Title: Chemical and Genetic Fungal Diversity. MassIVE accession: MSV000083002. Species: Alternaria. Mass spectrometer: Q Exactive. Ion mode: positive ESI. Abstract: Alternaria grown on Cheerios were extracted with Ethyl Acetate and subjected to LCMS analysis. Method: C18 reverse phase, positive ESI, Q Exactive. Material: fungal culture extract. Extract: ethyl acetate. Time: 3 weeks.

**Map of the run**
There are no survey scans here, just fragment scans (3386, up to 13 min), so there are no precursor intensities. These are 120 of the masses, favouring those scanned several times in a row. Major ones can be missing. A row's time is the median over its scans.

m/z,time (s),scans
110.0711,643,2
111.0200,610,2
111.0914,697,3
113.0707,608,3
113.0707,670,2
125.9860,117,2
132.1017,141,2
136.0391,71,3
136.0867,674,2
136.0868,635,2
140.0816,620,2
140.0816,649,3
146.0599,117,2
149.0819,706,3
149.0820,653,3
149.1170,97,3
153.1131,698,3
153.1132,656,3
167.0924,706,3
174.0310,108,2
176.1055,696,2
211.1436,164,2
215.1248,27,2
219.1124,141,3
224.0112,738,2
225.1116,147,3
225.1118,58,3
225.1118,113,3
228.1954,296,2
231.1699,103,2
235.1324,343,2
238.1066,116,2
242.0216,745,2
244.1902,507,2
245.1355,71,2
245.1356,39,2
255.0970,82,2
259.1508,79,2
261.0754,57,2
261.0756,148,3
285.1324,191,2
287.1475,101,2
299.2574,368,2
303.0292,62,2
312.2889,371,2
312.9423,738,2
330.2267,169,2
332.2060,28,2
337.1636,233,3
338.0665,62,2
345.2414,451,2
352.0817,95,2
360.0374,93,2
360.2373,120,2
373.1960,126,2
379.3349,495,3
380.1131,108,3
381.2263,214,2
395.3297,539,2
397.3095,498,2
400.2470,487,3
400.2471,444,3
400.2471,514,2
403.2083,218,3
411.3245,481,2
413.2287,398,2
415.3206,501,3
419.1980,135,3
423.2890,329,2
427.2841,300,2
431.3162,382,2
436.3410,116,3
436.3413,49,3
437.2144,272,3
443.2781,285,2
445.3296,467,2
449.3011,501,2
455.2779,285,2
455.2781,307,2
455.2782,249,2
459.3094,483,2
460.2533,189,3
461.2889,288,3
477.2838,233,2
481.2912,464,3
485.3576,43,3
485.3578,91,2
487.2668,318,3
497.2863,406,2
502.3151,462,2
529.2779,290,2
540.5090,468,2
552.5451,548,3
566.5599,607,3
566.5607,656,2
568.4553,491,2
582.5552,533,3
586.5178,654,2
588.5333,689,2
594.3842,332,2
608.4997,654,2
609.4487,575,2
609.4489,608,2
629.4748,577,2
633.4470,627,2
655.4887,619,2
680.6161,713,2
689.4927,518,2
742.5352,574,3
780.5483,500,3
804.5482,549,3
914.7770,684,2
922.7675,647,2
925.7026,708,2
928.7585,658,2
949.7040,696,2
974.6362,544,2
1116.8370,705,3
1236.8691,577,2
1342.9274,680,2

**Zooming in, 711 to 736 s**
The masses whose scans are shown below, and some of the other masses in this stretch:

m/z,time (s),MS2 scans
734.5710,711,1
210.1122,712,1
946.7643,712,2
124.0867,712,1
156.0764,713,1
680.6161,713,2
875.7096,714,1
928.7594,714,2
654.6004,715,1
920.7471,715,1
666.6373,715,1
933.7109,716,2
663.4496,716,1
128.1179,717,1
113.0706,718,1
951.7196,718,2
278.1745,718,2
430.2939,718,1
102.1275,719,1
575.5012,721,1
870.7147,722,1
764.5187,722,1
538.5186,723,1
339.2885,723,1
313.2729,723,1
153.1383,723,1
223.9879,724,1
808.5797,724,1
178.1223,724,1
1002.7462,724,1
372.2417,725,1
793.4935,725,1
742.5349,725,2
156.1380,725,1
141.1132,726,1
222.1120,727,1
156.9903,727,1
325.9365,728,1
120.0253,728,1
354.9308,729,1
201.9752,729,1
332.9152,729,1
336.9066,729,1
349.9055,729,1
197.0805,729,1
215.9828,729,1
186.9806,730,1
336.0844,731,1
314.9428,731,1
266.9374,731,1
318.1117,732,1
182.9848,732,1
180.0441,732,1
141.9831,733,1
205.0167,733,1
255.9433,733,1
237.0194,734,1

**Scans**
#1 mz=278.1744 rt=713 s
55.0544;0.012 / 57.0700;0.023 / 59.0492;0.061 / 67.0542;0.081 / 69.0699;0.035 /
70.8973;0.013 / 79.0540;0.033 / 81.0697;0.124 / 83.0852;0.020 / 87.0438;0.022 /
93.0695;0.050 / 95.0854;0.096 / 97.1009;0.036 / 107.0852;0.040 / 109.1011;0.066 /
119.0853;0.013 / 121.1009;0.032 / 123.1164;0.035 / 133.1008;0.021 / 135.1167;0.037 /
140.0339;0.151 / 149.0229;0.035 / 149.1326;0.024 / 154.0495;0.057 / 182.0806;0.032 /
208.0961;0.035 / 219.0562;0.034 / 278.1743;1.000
C16H24NO3+; most likely C16H23NO3 as [M+H]+. No structure assigned.
Fragment ions: 278.1743 C16H24NO3+ (precursor); 208.0961 C11H14NO3+; 182.0806 C9H12NO3+; 154.0495 C7H8NO3+; 149.1326 C11H17+; 149.0229 C8H5O3+; 140.0339 C6H6NO3+; 135.1167 C10H15+; 119.0853 C9H11+; 109.1011 C8H13+; 107.0852 C8H11+; 97.1009 C7H13+; 95.0854 C7H11+; 93.0695 C7H9+; 87.0438 C4H7O2+; 83.0852 C6H11+; 81.0697 C6H9+; 79.0540 C6H7+; 69.0699 C5H9+; 67.0542 C5H7+; 59.0492 C3H7O+; 57.0700 C4H9+; 55.0544 C4H7+
Structure candidates for C16H23NO3 [M+H]+, most likely first: 18% Cordypyridone B, C=CC1(C)CC(C)CC(C)C1c1c(O)ccn(O)c1=O; 8% CC1CC(C)C2c3c(ccn(O)c3=O)OC(C)C2(C)C1; 4% Asperpyridone A, COn1ccc2c(c1=O)C1C(C)CC(C)CC1C(C)O2; 4% Hypocrellutin A, CC1CC(C)C2c3c(ccn(O)c3=O)OC(C)(C1)C2C; 3% Methyl pyridoxatin, C=CC1CC(C)CC(C)C1c1c(O)ccn(OC)c1=O; 63% not listed

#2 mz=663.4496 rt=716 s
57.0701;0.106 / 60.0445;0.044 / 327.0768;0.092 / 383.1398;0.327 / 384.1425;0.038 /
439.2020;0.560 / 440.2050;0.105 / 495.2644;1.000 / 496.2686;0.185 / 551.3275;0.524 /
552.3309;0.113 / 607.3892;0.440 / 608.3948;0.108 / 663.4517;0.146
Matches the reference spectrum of Tris(2,4-di-tert-butylphenyl)phosphate. Formula C42H63O4P, ion [M+H]+, structure CC(C)(C)c1ccc(OP(=O)(Oc2ccc(C(C)(C)C)cc2C(C)(C)C)Oc2ccc(C(C)(C)C)cc2C(C)(C)C)c(C(C)(C)C)c1.
Fragment ions: 663.4517 C42H64O4P+ (precursor); 607.3892 C38H56O4P+; 551.3275 C34H48O4P+; 495.2644 C30H40O4P+; 439.2020 C26H32O4P+; 383.1398 C22H24O4P+; 327.0768 C18H16O4P+

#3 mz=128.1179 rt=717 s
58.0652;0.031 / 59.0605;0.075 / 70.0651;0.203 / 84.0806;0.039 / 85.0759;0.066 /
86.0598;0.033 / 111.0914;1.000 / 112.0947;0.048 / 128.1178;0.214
Ion formula C6H14N3+; adduct and structure open.
Fragment ions: 128.1178 C6H14N3+ (precursor); 111.0914 C6H11N2+; 85.0759 C4H9N2+; 70.0651 C4H8N+; 59.0605 C2H7N2+
Structure candidates for C6H13N3 [M+H]+, most likely first: 10% 2-(2-methyl-4,5-dihydroimidazol-1-yl)ethanamine, CC1=NCCN1CCN; 90% not listed

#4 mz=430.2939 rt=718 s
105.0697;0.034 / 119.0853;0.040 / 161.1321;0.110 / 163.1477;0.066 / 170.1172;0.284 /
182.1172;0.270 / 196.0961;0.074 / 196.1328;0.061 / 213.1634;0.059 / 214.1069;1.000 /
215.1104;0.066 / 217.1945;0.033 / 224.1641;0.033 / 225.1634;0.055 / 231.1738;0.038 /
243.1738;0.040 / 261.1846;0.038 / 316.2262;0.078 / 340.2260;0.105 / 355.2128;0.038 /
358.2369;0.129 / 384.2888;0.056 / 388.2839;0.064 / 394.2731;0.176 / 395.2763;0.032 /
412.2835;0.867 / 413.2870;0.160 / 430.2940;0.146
C26H39NO4, [M+H]+, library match (level 2). SMILES CCC(C)c1c(O)c(C(=O)C2C3C(C)CC(C)CC3C=CC2C2(C)OC2C)c(O)n1C.
Fragment ions: 430.2940 C26H40NO4+ (precursor); 412.2835 C26H38NO3+; 394.2731 C26H36NO2+; 388.2839 C24H38NO3+; 384.2888 C25H38NO2+; 358.2369 C22H32NO3+ (*C1C=CC2CC(C)CC(C)C2C1C(=O)c1c(O)c(C(C)CC)n(C)c1O); 340.2260 C22H30NO2+; 316.2262 C20H30NO2+; 261.1846 C17H25O2+ (*C(=O)C1C2C(C)CC(C)CC2C=CC1C1(C)OC1C); 243.1738 C17H23O+; 231.1738 C16H23O+; 225.1634 C17H21+; 224.1641 C13H22NO2+; 217.1945 C16H25+; 214.1069 C10H16NO4+; 213.1634 C16H21+; 196.1328 C11H18NO2+; 196.0961 C10H14NO3+ (*C(=O)c1c(O)c(C(C)CC)n(C)c1O); 182.1172 C10H16NO2+; 170.1172 C9H16NO2+ (*c1c(O)c(C(C)CC)n(C)c1O); 163.1477 C12H19+; 161.1321 C12H17+; 119.0853 C9H11+; 105.0697 C8H9+

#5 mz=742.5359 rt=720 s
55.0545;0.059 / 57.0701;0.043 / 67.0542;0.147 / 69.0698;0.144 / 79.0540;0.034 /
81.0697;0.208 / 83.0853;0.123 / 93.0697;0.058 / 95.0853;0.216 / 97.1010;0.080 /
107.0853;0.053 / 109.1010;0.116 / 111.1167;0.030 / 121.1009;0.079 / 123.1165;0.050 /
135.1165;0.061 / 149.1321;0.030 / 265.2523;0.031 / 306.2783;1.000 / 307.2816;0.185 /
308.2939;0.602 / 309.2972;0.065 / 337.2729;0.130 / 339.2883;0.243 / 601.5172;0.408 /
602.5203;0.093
Level 3: PE 36:3 | C41H76NO8P | [M+H]+. Sum composition; the individual chains are not resolved.
Fragment ions: 601.5172 C39H69O4+; 339.2883 C21H39O3+; 337.2729 C21H37O3+; 308.2939 C20H38NO+; 306.2783 C20H36NO+; 135.1165 C10H15+; 109.1010 C8H13+; 107.0853 C8H11+; 97.1010 C7H13+; 95.0853 C7H11+; 93.0697 C7H9+; 83.0853 C6H11+; 81.0697 C6H9+; 69.0698 C5H9+; 67.0542 C5H7+; 57.0701 C4H9+; 55.0545 C4H7+

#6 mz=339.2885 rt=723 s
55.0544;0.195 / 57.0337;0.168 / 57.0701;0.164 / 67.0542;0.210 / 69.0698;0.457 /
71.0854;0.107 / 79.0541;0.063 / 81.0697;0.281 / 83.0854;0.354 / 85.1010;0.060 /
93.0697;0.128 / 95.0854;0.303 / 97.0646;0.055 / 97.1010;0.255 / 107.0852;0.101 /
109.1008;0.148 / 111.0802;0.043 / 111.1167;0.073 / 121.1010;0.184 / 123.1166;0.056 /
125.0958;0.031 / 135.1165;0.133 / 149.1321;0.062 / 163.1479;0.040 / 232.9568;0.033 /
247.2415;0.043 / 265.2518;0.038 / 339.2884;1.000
Ion formula C21H39O3+; adduct and structure open. Class: Glycerolipids.
Fragment ions: 339.2884 C21H39O3+ (precursor); 265.2518 C18H33O+; 247.2415 C18H31+; 163.1479 C12H19+; 149.1321 C11H17+; 135.1165 C10H15+; 125.0958 C8H13O+; 111.1167 C8H15+; 111.0802 C7H11O+; 109.1008 C8H13+; 107.0852 C8H11+; 97.1010 C7H13+; 97.0646 C6H9O+; 95.0854 C7H11+; 93.0697 C7H9+; 85.1010 C6H13+; 83.0854 C6H11+; 81.0697 C6H9+; 79.0541 C6H7+; 71.0854 C5H11+; 69.0698 C5H9+; 67.0542 C5H7+; 57.0701 C4H9+; 57.0337 C3H5O+; 55.0544 C4H7+

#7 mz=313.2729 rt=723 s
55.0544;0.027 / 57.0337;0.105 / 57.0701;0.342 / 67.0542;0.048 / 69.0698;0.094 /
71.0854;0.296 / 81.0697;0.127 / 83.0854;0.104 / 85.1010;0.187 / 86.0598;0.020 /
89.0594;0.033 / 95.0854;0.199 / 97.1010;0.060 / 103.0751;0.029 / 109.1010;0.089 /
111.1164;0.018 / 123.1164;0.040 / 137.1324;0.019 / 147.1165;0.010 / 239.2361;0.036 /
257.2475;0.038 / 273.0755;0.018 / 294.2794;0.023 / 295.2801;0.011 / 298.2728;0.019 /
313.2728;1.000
Ion formula C19H37O3+; adduct and structure open. Class: Glycerolipids.
Fragment ions: 313.2728 C19H37O3+ (precursor); 257.2475 C16H33O2+; 239.2361 C16H31O+; 137.1324 C10H17+; 111.1164 C8H15+; 109.1010 C8H13+; 103.0751 C5H11O2+; 97.1010 C7H13+; 95.0854 C7H11+; 85.1010 C6H13+; 83.0854 C6H11+; 81.0697 C6H9+; 71.0854 C5H11+; 69.0698 C5H9+; 67.0542 C5H7+; 57.0701 C4H9+; 57.0337 C3H5O+; 55.0544 C4H7+

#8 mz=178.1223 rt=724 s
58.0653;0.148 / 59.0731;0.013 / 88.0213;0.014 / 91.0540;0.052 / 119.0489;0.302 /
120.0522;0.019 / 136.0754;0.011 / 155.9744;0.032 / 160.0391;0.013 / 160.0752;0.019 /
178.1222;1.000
Ion formula C11H16NO+; adduct and structure open.
Fragment ions: 178.1222 C11H16NO+ (precursor); 119.0489 C8H7O+; 91.0540 C7H7+; 58.0653 C3H8N+
Structure candidates for C11H16NO [M]+, most likely first: 10% (3-formylphenyl)methyl-trimethylazanium, C[N+](C)(C)Cc1cccc(C=O)c1; 10% (2-formylphenyl)methyl-trimethylazanium, C[N+](C)(C)Cc1ccccc1C=O; 10% trimethyl(phenacyl)azanium, C[N+](C)(C)CC(=O)c1ccccc1; 4% (4-formylphenyl)methyl-trimethylazanium, C[N+](C)(C)Cc1ccc(C=O)cc1; 66% not listed

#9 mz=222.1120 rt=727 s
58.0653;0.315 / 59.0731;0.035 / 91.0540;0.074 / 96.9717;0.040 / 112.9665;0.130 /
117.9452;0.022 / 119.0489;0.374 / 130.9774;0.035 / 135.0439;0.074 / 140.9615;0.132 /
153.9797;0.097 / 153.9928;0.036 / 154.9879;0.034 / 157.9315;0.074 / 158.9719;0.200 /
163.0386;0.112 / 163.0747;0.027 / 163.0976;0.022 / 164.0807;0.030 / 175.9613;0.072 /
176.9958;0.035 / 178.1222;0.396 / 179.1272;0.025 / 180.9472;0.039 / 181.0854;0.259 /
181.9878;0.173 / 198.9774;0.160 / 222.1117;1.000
Ion formula C12H16NO3+; adduct and structure open.
Fragment ions: 222.1117 C12H16NO3+ (precursor); 181.0854 C10H13O3+; 178.1222 C11H16NO+; 163.0747 C10H11O2+; 163.0386 C9H7O3+; 135.0439 C8H7O2+; 119.0489 C8H7O+; 91.0540 C7H7+; 58.0653 C3H8N+

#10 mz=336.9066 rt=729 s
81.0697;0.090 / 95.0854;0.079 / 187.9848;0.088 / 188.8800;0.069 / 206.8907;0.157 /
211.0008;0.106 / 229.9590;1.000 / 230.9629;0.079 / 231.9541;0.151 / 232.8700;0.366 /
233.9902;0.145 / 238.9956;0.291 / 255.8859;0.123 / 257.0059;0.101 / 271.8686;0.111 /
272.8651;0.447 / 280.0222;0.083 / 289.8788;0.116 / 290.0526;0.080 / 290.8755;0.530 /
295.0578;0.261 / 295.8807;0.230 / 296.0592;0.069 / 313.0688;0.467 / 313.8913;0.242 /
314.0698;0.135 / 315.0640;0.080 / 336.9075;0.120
Reads as inorganic or metal-containing ion.

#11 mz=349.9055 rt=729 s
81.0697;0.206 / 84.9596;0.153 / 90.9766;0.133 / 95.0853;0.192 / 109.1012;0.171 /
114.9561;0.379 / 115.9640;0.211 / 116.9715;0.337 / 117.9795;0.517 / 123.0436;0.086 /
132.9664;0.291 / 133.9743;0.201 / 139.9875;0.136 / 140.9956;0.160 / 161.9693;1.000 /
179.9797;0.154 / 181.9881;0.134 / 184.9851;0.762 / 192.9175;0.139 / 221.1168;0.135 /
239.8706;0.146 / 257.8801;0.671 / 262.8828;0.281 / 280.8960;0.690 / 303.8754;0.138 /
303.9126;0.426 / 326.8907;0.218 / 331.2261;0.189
Reads as inorganic or metal-containing ion.

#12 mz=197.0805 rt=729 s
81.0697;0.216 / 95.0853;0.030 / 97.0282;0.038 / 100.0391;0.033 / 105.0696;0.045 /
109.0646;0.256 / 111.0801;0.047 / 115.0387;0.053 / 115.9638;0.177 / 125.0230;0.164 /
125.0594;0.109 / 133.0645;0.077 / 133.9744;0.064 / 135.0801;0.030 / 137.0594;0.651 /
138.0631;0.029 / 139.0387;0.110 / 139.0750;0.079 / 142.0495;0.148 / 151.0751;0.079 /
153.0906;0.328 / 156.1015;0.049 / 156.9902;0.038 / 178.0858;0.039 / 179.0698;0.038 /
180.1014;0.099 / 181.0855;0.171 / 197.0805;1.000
C10H13O4+; most likely C10H12O4 as [M+H]+. No structure assigned.
Fragment ions: 197.0805 C10H13O4+ (precursor); 179.0698 C10H11O3+; 153.0906 C9H13O2+; 151.0751 C9H11O2+; 139.0750 C8H11O2+; 139.0387 C7H7O3+; 137.0594 C8H9O2+; 135.0801 C9H11O+; 133.0645 C9H9O+; 125.0594 C7H9O2+; 125.0230 C6H5O3+; 115.0387 C5H7O3+; 111.0801 C7H11O+; 109.0646 C7H9O+; 105.0696 C8H9+; 97.0282 C5H5O2+; 95.0853 C7H11+; 81.0697 C6H9+

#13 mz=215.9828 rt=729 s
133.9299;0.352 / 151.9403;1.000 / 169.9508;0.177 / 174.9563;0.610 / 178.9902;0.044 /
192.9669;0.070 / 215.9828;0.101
Reads as inorganic or metal-containing ion.

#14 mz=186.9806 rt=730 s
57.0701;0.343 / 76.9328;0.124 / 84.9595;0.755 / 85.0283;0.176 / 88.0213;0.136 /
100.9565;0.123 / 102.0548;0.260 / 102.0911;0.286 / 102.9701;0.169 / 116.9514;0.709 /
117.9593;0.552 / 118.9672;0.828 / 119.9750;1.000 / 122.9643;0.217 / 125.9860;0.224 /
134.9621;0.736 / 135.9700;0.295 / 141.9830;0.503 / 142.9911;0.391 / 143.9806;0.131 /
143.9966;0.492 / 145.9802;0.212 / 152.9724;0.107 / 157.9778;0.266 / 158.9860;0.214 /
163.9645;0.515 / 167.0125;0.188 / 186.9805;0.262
Reads as inorganic or metal-containing ion.

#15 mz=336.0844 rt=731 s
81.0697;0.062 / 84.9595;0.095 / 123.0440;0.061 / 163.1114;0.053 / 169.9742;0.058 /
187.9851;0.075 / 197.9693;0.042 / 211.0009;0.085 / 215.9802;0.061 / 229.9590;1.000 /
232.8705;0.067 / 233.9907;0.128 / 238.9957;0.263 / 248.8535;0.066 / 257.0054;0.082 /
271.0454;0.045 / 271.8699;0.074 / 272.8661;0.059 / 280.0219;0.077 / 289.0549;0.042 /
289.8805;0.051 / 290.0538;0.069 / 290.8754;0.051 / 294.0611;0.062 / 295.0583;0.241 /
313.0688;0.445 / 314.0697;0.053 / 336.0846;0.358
Low-mass fragments fit 123.0440 C7H7O2+, 81.0697 C6H9+.

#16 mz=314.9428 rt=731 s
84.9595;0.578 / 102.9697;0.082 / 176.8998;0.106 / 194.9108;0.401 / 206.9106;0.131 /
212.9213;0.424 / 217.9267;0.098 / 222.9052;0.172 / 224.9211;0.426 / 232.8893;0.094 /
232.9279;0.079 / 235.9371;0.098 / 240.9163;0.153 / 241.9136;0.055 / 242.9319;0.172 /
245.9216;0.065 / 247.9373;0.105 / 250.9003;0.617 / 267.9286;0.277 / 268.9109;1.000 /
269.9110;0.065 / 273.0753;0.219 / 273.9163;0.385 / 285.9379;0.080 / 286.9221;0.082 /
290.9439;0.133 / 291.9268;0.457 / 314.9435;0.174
Reads as inorganic or metal-containing ion.

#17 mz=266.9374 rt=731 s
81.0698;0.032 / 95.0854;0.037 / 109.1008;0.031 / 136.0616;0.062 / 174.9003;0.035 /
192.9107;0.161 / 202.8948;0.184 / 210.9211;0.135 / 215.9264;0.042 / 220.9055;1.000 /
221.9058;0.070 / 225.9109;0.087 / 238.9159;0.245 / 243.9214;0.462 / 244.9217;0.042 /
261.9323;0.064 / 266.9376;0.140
Reads as inorganic or metal-containing ion.

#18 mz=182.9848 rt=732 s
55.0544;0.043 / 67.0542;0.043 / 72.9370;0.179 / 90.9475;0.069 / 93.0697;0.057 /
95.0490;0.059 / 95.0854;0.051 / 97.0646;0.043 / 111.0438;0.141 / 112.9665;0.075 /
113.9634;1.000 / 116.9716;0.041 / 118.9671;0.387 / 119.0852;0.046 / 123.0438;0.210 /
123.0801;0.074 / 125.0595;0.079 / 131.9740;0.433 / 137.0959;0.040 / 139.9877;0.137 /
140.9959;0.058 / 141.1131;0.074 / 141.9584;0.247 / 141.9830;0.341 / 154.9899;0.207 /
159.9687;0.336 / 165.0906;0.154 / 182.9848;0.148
Reads as inorganic or metal-containing ion.

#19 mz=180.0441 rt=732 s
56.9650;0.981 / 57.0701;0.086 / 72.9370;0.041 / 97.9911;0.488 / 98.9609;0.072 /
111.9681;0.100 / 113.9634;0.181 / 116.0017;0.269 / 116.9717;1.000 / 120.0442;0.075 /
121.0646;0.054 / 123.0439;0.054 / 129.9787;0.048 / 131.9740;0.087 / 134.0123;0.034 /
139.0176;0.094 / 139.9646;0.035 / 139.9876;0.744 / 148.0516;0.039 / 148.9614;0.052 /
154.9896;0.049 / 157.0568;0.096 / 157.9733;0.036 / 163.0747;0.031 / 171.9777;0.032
Low-mass fragments fit 57.0701 C4H9+.

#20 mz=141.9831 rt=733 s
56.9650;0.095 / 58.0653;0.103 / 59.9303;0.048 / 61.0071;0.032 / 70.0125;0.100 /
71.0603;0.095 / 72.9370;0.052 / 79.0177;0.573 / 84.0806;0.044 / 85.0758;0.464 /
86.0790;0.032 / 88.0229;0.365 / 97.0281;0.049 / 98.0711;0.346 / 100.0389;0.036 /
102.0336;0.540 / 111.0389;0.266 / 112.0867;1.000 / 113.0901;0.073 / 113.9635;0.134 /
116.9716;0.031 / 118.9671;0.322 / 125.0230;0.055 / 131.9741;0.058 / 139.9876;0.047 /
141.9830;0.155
Reads as inorganic or metal-containing ion. This scan alone may not settle the call.

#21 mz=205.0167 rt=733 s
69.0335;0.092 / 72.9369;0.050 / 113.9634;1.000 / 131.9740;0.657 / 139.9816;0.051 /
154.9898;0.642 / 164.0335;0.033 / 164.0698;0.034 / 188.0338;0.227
Reads as iron adduct ion (FeC7H9N4+).

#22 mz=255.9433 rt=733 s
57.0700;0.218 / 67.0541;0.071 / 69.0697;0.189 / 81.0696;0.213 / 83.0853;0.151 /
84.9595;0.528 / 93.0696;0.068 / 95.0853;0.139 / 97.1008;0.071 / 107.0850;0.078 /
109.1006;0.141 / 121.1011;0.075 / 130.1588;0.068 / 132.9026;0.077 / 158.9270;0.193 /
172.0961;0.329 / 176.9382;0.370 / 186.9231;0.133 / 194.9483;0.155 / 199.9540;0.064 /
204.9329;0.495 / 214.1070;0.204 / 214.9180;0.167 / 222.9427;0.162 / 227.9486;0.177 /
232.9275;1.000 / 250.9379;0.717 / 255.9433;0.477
Reads as inorganic or metal-containing ion. This scan alone may not settle the call.

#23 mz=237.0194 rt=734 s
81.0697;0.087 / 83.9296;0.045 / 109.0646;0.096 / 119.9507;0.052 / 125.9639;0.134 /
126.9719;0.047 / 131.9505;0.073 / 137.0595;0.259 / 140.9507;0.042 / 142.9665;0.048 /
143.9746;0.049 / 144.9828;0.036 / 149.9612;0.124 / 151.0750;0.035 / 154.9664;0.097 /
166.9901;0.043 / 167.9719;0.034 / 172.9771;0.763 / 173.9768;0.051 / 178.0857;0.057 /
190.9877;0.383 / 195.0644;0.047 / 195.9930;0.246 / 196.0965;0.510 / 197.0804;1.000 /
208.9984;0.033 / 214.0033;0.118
Reads as iron adduct ion (FeC8H11N3O2+).

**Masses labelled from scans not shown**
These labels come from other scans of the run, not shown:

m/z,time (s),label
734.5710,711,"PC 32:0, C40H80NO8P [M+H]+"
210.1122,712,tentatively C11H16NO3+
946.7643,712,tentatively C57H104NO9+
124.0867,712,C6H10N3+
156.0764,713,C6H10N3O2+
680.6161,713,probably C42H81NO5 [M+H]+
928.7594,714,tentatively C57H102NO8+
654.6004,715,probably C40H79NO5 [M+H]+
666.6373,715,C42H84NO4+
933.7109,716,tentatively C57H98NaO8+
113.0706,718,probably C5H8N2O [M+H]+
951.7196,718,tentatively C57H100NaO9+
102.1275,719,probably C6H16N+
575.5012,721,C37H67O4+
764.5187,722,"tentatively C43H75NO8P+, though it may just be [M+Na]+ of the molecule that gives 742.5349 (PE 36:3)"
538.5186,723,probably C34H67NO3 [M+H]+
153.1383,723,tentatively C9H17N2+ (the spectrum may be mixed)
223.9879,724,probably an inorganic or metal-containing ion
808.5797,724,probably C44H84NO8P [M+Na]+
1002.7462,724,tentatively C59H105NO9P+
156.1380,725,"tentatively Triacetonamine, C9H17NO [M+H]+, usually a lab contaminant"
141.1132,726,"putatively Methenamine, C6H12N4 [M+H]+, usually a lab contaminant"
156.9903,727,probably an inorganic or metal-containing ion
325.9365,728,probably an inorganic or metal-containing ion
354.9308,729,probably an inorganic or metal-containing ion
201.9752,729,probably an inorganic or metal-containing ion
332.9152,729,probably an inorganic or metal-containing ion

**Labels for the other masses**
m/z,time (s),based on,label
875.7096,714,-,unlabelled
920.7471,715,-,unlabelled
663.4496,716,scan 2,"putatively Tris(2,4-di-tert-butylphenyl)phosphate, C42H63O4P [M+H]+, usually a lab contaminant"
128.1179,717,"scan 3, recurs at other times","C6H14N3+ (perhaps background, or a peak's tail)"
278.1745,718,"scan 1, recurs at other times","probably C16H23NO3 [M+H]+ (perhaps background, or a peak's tail)"
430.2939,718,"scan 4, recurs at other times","putatively CCC(C)c1c(O)c(C(=O)C2C3C(C)CC(C)CC3C=CC2C2(C)OC2C)c(O)n1C, C26H39NO4 [M+H]+ (perhaps background, or a peak's tail)"
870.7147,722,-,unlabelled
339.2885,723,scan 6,C21H39O3+
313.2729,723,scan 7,C19H37O3+
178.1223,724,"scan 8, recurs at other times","C11H16NO+ (perhaps background, or a peak's tail)"
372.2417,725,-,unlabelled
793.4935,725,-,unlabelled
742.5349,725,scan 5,"PE 36:3, C41H76NO8P [M+H]+"
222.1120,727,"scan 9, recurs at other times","C12H16NO3+ (perhaps background, or a peak's tail)"
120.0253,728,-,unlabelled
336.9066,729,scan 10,probably an inorganic or metal-containing ion
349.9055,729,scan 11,probably an inorganic or metal-containing ion
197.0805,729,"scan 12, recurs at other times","probably C10H12O4 [M+H]+ (perhaps background, or a peak's tail)"
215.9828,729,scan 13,probably an inorganic or metal-containing ion
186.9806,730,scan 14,probably an inorganic or metal-containing ion
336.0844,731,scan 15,unlabelled
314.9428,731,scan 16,probably an inorganic or metal-containing ion
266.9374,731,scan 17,probably an inorganic or metal-containing ion
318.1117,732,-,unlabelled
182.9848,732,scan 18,probably an inorganic or metal-containing ion
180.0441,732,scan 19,unlabelled
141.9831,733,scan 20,probably an inorganic or metal-containing ion
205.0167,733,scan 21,probably an iron adduct ion
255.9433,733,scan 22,probably an inorganic or metal-containing ion
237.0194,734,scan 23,probably an iron adduct ion